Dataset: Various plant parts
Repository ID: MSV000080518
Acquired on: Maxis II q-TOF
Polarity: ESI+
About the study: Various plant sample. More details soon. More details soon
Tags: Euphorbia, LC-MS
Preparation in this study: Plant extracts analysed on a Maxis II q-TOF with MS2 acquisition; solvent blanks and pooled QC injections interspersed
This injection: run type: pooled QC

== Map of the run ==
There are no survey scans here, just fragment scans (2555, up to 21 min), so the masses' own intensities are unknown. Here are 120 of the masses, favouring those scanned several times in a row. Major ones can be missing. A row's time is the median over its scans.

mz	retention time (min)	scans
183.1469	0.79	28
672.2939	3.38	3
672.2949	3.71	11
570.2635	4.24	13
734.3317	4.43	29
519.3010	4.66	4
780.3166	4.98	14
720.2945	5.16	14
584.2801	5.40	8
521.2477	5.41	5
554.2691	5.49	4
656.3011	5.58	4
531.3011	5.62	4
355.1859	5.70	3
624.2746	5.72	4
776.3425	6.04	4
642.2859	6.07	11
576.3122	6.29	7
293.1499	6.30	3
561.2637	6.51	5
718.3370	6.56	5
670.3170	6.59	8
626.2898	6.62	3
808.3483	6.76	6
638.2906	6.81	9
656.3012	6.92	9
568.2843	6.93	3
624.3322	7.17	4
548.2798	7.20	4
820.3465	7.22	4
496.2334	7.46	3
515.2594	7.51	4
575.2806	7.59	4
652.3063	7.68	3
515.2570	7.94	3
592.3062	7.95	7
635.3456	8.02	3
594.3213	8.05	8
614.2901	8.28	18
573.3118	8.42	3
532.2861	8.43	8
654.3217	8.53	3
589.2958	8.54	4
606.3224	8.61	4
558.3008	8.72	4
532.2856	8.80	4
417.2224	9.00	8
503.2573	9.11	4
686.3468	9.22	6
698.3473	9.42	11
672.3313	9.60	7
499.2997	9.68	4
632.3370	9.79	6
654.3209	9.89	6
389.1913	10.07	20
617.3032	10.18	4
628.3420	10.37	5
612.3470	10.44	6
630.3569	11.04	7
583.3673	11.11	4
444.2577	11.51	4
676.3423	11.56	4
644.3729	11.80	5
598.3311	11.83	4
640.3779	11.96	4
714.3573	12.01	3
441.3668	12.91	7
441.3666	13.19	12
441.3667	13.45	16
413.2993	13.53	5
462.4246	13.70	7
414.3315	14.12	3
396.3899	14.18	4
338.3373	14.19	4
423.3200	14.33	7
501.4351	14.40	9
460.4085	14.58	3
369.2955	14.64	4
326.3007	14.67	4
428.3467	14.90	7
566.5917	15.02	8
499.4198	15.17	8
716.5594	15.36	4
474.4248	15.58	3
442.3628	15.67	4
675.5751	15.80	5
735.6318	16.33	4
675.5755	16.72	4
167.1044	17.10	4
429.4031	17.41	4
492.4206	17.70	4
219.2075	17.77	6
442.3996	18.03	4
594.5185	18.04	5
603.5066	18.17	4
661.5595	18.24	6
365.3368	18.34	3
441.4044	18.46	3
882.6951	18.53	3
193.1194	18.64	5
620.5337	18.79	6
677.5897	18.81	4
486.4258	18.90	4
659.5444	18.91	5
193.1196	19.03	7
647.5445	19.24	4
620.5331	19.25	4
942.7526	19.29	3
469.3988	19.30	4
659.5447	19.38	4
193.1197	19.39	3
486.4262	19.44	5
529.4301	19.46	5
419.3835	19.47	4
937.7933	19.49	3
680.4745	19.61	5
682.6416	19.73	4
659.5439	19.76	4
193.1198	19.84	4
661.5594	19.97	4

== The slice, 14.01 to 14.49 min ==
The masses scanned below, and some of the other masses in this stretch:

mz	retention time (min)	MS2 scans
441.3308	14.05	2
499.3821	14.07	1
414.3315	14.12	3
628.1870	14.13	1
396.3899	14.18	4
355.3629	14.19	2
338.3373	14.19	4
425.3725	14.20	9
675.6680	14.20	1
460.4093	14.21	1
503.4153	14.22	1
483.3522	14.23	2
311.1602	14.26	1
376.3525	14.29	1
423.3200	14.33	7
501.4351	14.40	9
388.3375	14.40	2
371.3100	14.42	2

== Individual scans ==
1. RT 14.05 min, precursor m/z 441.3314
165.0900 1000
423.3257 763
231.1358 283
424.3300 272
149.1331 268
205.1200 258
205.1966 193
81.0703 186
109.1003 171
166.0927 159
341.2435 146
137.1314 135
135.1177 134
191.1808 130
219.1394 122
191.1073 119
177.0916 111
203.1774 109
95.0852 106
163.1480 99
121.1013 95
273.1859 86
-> Tentatively Vatiquinone, CC(C)=CCCC(C)=CCCC(C)=CCCC(C)(O)CCC1=C(C)C(=O)C(C)=C(C)C1=O or a related isomer (C29H44O3, [M+H]+). Class: Prenol lipids.
Peak formulas, by exact mass: 423.3257: C29H43O2+ (loss of H2O); 341.2435: C23H33O2+; 273.1859: C18H25O2+; 231.1358: C15H19O2+; 219.1394: C14H19O2+; 205.1966: C15H25+; 205.1200: C13H17O2+; 203.1774: C15H23+; 191.1808: C14H23+; 191.1073: C12H15O2+; 177.0916: C11H13O2+; 165.0900: C10H13O2+; 163.1480: C12H19+; 149.1331: C11H17+; 137.1314: C10H17+; 135.1177: C10H15+; 121.1013: C9H13+; 109.1003: C8H13+; 95.0852: C7H11+; 81.0703: C6H9+
Structure candidates for C29H44O3 [M+H]+, most likely first: 0.24 Vatiquinone, CC(C)=CCCC(C)=CCCC(C)=CCCC(C)(O)CCC1=C(C)C(=O)C(C)=C(C)C1=O; 0.05 CC(C)=CCCC(C)=CCCC(C)=CCCC1(C)CCc2c(CO)c(O)c(C)c(C)c2O1; 0.05 13'-hydroxy-alpha-tocotrienol, CC(=CCCC(C)=CCCC(C)=CCCC1(C)CCc2c(C)c(O)c(C)c(C)c2O1)CO; 0.03 CCC(C)=CCCC(C)=CCCC(C)=CCC(C)(O)CCC1=C(C)C(=O)C(C)=C(C)C1=O; 0.63 something else

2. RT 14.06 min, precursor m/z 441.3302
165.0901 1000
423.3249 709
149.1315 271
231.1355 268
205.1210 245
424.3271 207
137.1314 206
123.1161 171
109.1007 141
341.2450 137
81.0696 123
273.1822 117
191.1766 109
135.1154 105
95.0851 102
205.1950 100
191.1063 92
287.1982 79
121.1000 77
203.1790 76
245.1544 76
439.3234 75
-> Tentatively Vatiquinone, CC(C)=CCCC(C)=CCCC(C)=CCCC(C)(O)CCC1=C(C)C(=O)C(C)=C(C)C1=O or a related isomer (C29H44O3, [M+H]+). Class: Prenol lipids.
Peak formulas, by exact mass: 423.3249: C29H43O2+ (loss of H2O); 341.2450: C23H33O2+; 287.1982: C19H27O2+; 273.1822: C18H25O2+; 245.1544: C16H21O2+; 231.1355: C15H19O2+; 205.1950: C15H25+; 205.1210: C13H17O2+; 203.1790: C15H23+; 191.1063: C12H15O2+; 165.0901: C10H13O2+; 149.1315: C11H17+; 137.1314: C10H17+; 135.1154: C10H15+; 123.1161: C9H15+; 121.1000: C9H13+; 109.1007: C8H13+; 95.0851: C7H11+; 81.0696: C6H9+
Structure candidates for C29H44O3 [M+H]+, most likely first: 0.24 Vatiquinone, CC(C)=CCCC(C)=CCCC(C)=CCCC(C)(O)CCC1=C(C)C(=O)C(C)=C(C)C1=O; 0.05 CC(C)=CCCC(C)=CCCC(C)=CCCC1(C)CCc2c(CO)c(O)c(C)c(C)c2O1; 0.05 13'-hydroxy-alpha-tocotrienol, CC(=CCCC(C)=CCCC(C)=CCCC1(C)CCc2c(C)c(O)c(C)c(C)c2O1)CO; 0.03 CCC(C)=CCCC(C)=CCCC(C)=CCC(C)(O)CCC1=C(C)C(=O)C(C)=C(C)C1=O; 0.63 something else

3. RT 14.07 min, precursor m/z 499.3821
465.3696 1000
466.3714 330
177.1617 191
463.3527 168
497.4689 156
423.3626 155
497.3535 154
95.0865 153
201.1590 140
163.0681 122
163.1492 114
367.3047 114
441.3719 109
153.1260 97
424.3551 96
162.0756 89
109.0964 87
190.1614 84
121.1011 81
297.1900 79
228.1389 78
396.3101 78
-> Ion formula probably C32H51O4+. A better scan would help confirm this.

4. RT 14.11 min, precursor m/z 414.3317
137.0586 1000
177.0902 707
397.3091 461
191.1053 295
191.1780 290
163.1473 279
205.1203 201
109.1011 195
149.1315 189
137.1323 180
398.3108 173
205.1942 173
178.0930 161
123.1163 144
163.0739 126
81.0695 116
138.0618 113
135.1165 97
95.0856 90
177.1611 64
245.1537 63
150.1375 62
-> Tentatively delta-Tocotrienol, CC(C)=CCCC(C)=CCCC(C)=CCCC1(C)CCc2cc(O)cc(C)c2O1 or a related isomer (C27H40O2, [M+NH4]+). Class: Prenol lipids.
Peak formulas, by exact mass: 397.3091: C27H41O2+ (loss of NH3); 245.1537: C16H21O2+; 205.1942: C15H25+; 205.1203: C13H17O2+; 191.1780: C14H23+; 191.1053: C12H15O2+; 177.0902: C11H13O2+; 163.1473: C12H19+; 163.0739: C10H11O2+; 149.1315: C11H17+; 137.1323: C10H17+; 137.0586: C8H9O2+; 135.1165: C10H15+; 123.1163: C9H15+; 109.1011: C8H13+; 95.0856: C7H11+; 81.0695: C6H9+
Structure candidates for C27H40O2 [M+NH4]+, most likely first: 0.13 delta-Tocotrienol, CC(C)=CCCC(C)=CCCC(C)=CCCC1(C)CCc2cc(O)cc(C)c2O1; 0.05 CC(C)=CCCC(C)=CCCC(C)=CCCC1(C)CCc2cc(O)c(C)cc2O1; 0.04 CC(C)=CCCC(C)=CCCC(C)=CCCC1(C)CCc2c(ccc(O)c2C)O1; 0.03 CC(C)=CCCC(C)=CCCC(C)=CCCC1(C)CCc2c(C)ccc(O)c2O1; 0.75 something else

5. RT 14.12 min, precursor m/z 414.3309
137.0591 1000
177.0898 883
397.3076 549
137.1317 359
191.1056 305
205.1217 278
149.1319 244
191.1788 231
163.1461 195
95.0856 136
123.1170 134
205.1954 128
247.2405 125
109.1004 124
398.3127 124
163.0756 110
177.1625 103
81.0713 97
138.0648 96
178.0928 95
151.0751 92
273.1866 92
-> Tentatively delta-Tocotrienol, CC(C)=CCCC(C)=CCCC(C)=CCCC1(C)CCc2cc(O)cc(C)c2O1 or a related isomer (C27H40O2, [M+NH4]+). Class: Prenol lipids.
Peak formulas, by exact mass: 397.3076: C27H41O2+ (loss of NH3); 273.1866: C18H25O2+; 247.2405: C18H31+; 205.1954: C15H25+; 205.1217: C13H17O2+; 191.1788: C14H23+; 191.1056: C12H15O2+; 177.1625: C13H21+; 177.0898: C11H13O2+; 163.1461: C12H19+; 163.0756: C10H11O2+; 151.0751: C9H11O2+; 149.1319: C11H17+; 137.1317: C10H17+; 137.0591: C8H9O2+; 123.1170: C9H15+; 109.1004: C8H13+; 95.0856: C7H11+; 81.0713: C6H9+
Structure candidates for C27H40O2 [M+NH4]+, most likely first: 0.13 delta-Tocotrienol, CC(C)=CCCC(C)=CCCC(C)=CCCC1(C)CCc2cc(O)cc(C)c2O1; 0.05 CC(C)=CCCC(C)=CCCC(C)=CCCC1(C)CCc2cc(O)c(C)cc2O1; 0.04 CC(C)=CCCC(C)=CCCC(C)=CCCC1(C)CCc2c(ccc(O)c2C)O1; 0.03 CC(C)=CCCC(C)=CCCC(C)=CCCC1(C)CCc2c(C)ccc(O)c2O1; 0.75 something else

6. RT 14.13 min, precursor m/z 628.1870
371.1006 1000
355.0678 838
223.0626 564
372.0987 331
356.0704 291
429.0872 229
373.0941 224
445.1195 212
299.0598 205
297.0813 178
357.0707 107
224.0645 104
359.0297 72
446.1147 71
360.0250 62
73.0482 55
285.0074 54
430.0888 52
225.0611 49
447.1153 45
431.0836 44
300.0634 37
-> Likely siloxane background ion.

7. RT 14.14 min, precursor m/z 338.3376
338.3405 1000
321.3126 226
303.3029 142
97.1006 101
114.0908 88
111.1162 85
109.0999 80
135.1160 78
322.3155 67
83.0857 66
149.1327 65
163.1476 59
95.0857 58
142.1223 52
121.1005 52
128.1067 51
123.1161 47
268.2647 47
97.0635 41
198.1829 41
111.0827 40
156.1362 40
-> A weak lead: FA 22:1 amide, C22H43NO, [M+H]+.
Peak formulas, by exact mass: 338.3405: precursor; 321.3126: C22H41O+ (loss of NH3); 303.3029: C22H39+ (loss of H2O + NH3); 268.2647: C17H34NO+ (loss of C5H10); 198.1829: C12H24NO+; 163.1476: C12H19+; 156.1362: C9H18NO+; 149.1327: C11H17+; 142.1223: C8H16NO+; 135.1160: C10H15+; 128.1067: C7H14NO+; 123.1161: C9H15+; 121.1005: C9H13+; 114.0908: C6H12NO+; 111.1162: C8H15+; 109.0999: C8H13+; 97.1006: C7H13+; 97.0635: C6H9O+; 95.0857: C7H11+; 83.0857: C6H11+

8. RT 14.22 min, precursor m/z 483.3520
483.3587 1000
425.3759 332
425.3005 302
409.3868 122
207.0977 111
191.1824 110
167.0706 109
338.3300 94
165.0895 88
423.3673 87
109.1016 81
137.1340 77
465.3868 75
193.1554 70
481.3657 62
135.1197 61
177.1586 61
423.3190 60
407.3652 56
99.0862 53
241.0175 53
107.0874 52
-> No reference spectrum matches. No formula scored well. Fragments with one fitting formula: 137.1340 C10H17+, 109.1016 C8H13+.

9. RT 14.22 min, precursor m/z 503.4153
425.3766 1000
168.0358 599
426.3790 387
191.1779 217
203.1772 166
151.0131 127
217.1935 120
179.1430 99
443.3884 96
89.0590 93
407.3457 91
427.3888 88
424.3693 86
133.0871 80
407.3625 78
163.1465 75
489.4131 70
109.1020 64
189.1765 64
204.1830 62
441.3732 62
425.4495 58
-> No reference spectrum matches. No formula scored well. Fragments with one fitting formula: 109.1020 C8H13+, 89.0590 C4H9O2+.

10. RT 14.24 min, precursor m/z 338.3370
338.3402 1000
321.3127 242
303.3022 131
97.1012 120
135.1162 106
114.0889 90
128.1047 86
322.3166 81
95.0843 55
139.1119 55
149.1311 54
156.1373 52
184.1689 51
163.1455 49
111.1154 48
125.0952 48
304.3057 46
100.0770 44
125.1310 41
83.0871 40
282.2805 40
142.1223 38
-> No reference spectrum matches. No formula scored well. Precursor loses NH3 to 321.3127, H2O + NH3 to 303.3022. Fragments with one fitting formula: 125.1310 C9H17+, 111.1154 C8H15+, 97.1012 C7H13+, 83.0871 C6H11+.

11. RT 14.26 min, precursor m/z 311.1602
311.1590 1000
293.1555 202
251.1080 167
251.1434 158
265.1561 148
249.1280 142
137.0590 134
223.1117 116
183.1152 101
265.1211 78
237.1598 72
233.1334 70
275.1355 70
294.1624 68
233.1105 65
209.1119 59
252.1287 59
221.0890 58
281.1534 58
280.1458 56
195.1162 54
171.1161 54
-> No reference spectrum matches. No formula scored well. Precursor loses CH2O2 to 265.1561, C2H2O3 to 237.1598, C6H6 to 233.1105.

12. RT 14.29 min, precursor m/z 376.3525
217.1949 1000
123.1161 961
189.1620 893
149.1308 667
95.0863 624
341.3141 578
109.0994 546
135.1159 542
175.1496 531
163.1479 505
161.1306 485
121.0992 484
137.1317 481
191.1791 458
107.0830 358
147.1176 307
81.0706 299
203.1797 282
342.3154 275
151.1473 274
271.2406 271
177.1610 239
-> The ion is C25H46NO+.
Peak formulas, by exact mass: 217.1949: C16H25+; 203.1797: C15H23+; 191.1791: C14H23+; 189.1620: C14H21+; 175.1496: C13H19+; 163.1479: C12H19+; 161.1306: C12H17+; 151.1473: C11H19+; 149.1308: C11H17+; 147.1176: C11H15+; 137.1317: C10H17+; 135.1159: C10H15+; 123.1161: C9H15+; 121.0992: C9H13+; 109.0994: C8H13+; 95.0863: C7H11+; 81.0706: C6H9+

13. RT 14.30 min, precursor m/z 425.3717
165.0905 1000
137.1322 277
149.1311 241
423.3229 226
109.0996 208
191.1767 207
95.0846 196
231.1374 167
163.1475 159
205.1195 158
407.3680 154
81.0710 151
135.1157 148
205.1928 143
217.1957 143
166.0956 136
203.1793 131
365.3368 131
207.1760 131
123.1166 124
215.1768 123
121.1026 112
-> Ion formula probably C30H49O+.
Peak formulas, by exact mass: 407.3680: C30H47+ (loss of H2O); 217.1957: C16H25+; 215.1768: C16H23+; 207.1760: C14H23O+; 205.1928: C15H25+; 203.1793: C15H23+; 163.1475: C12H19+; 149.1311: C11H17+; 137.1322: C10H17+; 135.1157: C10H15+; 123.1166: C9H15+; 121.1026: C9H13+; 109.0996: C8H13+; 95.0846: C7H11+; 81.0710: C6H9+

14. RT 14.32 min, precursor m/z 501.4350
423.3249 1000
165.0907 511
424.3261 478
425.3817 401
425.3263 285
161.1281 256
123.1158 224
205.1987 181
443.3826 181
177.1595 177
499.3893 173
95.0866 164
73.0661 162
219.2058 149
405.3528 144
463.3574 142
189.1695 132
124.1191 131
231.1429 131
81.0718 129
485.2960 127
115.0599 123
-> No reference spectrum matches. No formula scored well. Fragments with one fitting formula: 95.0866 C7H11+.

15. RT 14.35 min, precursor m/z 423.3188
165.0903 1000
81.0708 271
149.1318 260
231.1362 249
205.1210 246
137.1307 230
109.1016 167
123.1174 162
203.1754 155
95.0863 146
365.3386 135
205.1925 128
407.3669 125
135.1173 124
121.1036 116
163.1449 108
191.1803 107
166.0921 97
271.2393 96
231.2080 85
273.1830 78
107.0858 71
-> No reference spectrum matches. Ranked ion formulas (unconfirmed): C24H43N2O4+, score 0.15. Fragments with one fitting formula: 135.1173 C10H15+, 123.1174 C9H15+, 109.1016 C8H13+, 95.0863 C7H11+, 81.0708 C6H9+.

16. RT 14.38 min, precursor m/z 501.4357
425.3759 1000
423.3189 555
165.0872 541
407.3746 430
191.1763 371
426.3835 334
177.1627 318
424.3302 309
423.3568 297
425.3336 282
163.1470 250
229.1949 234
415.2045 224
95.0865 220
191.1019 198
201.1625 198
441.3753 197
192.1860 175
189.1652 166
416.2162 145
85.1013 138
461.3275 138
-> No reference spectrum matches. No formula scored well. Fragments with one fitting formula: 95.0865 C7H11+, 85.1013 C6H13+.

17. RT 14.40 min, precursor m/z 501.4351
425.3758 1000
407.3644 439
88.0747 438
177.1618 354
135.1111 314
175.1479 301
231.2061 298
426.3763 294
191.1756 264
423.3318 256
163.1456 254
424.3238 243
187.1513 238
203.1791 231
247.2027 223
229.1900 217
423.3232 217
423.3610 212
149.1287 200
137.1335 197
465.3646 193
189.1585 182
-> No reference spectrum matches. No formula scored well. Fragments with one fitting formula: 137.1335 C10H17+, 135.1111 C5H15N2O2+, 88.0747 C4H10NO+.

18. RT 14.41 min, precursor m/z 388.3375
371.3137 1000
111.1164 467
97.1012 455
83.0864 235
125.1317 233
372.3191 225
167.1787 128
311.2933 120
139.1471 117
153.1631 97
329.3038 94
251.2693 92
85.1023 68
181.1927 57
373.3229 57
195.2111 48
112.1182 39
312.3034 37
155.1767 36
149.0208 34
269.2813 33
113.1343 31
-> Ion C22H46NO4+, likely [M+NH4]+ of C22H42O4; structure open.
Peak formulas, by exact mass: 371.3137: C22H43O4+ (loss of NH3); 329.3038: C20H41O3+ (loss of C2H5NO); 311.2933: C20H39O2+ (loss of C2H7NO2); 195.2111: C14H27+; 181.1927: C13H25+; 167.1787: C12H23+; 153.1631: C11H21+; 139.1471: C10H19+; 125.1317: C9H17+; 111.1164: C8H15+; 97.1012: C7H13+; 85.1023: C6H13+; 83.0864: C6H11+

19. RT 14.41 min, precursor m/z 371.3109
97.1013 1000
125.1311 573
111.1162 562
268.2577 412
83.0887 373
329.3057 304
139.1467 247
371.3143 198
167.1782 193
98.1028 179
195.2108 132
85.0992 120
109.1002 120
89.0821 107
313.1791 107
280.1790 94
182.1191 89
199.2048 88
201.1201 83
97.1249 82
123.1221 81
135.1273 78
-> Elutes with scan 18, and the two masses fit one molecule, C22H42O4, as [M+NH4]+ there and [M+H]+ here. Without that clue: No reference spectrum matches. No formula scored well. Fragments with one fitting formula: 167.1782 C12H23+, 139.1467 C10H19+, 125.1311 C9H17+, 111.1162 C8H15+, 97.1013 C7H13+, 85.0992 C6H13+.

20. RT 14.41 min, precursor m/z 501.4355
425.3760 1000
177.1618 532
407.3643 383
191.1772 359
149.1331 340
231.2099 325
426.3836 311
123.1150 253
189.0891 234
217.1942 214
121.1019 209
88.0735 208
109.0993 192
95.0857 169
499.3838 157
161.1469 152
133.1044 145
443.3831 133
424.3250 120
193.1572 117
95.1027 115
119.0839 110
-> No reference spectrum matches. No formula scored well. Fragments with one fitting formula: 149.1331 C11H17+, 121.1019 C9H13+.

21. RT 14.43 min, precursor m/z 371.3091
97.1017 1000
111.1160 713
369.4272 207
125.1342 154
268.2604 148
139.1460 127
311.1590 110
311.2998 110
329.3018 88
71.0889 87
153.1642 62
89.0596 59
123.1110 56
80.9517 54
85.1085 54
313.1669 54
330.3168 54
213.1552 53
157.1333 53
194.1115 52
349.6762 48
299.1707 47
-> Elutes with scan 18, and together they fit one molecule, C22H42O4, as [M+NH4]+ there and [M+H]+ here. From this scan alone: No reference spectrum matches. No formula scored well. Fragments with one fitting formula: 153.1642 C11H21+, 139.1460 C10H19+, 111.1160 C8H15+, 97.1017 C7H13+, 89.0596 C4H9O2+.

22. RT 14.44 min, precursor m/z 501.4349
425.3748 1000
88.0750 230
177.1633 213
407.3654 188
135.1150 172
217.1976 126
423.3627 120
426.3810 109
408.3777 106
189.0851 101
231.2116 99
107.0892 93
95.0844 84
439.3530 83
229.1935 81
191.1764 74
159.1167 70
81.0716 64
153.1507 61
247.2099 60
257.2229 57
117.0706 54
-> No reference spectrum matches. No formula scored well. Fragments with one fitting formula: 88.0750 C4H10NO+, 81.0716 C6H9+.

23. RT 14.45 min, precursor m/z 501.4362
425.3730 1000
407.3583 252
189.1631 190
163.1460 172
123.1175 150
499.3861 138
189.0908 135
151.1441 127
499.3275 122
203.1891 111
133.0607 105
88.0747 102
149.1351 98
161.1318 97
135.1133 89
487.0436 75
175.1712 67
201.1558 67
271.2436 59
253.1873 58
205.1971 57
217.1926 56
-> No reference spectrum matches. No formula scored well. Fragments with one fitting formula: 123.1175 C9H15+, 88.0747 C4H10NO+.

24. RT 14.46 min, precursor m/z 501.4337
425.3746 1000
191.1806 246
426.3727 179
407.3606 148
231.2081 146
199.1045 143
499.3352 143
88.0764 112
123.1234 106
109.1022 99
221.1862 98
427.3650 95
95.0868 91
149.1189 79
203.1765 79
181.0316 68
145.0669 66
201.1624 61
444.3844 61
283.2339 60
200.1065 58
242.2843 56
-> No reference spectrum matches. No formula scored well. Fragments with one fitting formula: 109.1022 C8H13+, 95.0868 C7H11+, 88.0764 C4H10NO+.

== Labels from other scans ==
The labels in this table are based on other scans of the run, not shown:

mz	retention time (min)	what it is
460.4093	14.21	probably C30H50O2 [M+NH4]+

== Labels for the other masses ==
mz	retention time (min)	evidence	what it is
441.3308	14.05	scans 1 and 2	tentatively Vatiquinone or an isomer, C29H44O3 [M+H]+
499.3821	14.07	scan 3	tentatively C32H51O4+
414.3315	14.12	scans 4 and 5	tentatively delta-Tocotrienol or an isomer, C27H40O2 [M+NH4]+
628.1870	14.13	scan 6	probably a siloxane background ion
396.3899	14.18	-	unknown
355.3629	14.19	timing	probably [M+NH4]+ of the molecule that gives 338.3373 (tentatively FA 22:1 amide), usually a lab contaminant
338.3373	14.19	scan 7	tentatively FA 22:1 amide, C22H43NO [M+H]+, usually a lab contaminant
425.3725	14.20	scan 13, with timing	probably [M+H-H2O]+ of the molecule that gives 460.4093 (C30H50O2)
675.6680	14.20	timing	probably [2M+H]+ of the molecule that gives 338.3373 (tentatively FA 22:1 amide), usually a lab contaminant
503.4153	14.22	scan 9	unknown
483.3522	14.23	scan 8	unknown
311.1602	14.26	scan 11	unknown
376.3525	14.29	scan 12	C25H46NO+
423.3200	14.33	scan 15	unknown
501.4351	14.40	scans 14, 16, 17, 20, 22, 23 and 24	unknown
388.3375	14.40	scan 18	probably C22H42O4 [M+NH4]+
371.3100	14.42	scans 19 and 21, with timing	probably [M+H]+ of the molecule that gives 388.3375 (C22H42O4)

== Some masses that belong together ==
- At 14.19 min, 3 masses probably come from one molecule, tentatively FA 22:1 amide (C22H43NO), usually a lab contaminant: 338.3373 [M+H]+, 355.3629 [M+NH4]+ and 675.6680 [2M+H]+.
- At 14.21 min, 2 masses probably come from one molecule, C30H50O2: 460.4093 [M+NH4]+ and 425.3725 [M+H-H2O]+.
- At 14.40 min, 2 masses probably come from one molecule, C22H42O4: 388.3375 [M+NH4]+ and 371.3100 [M+H]+.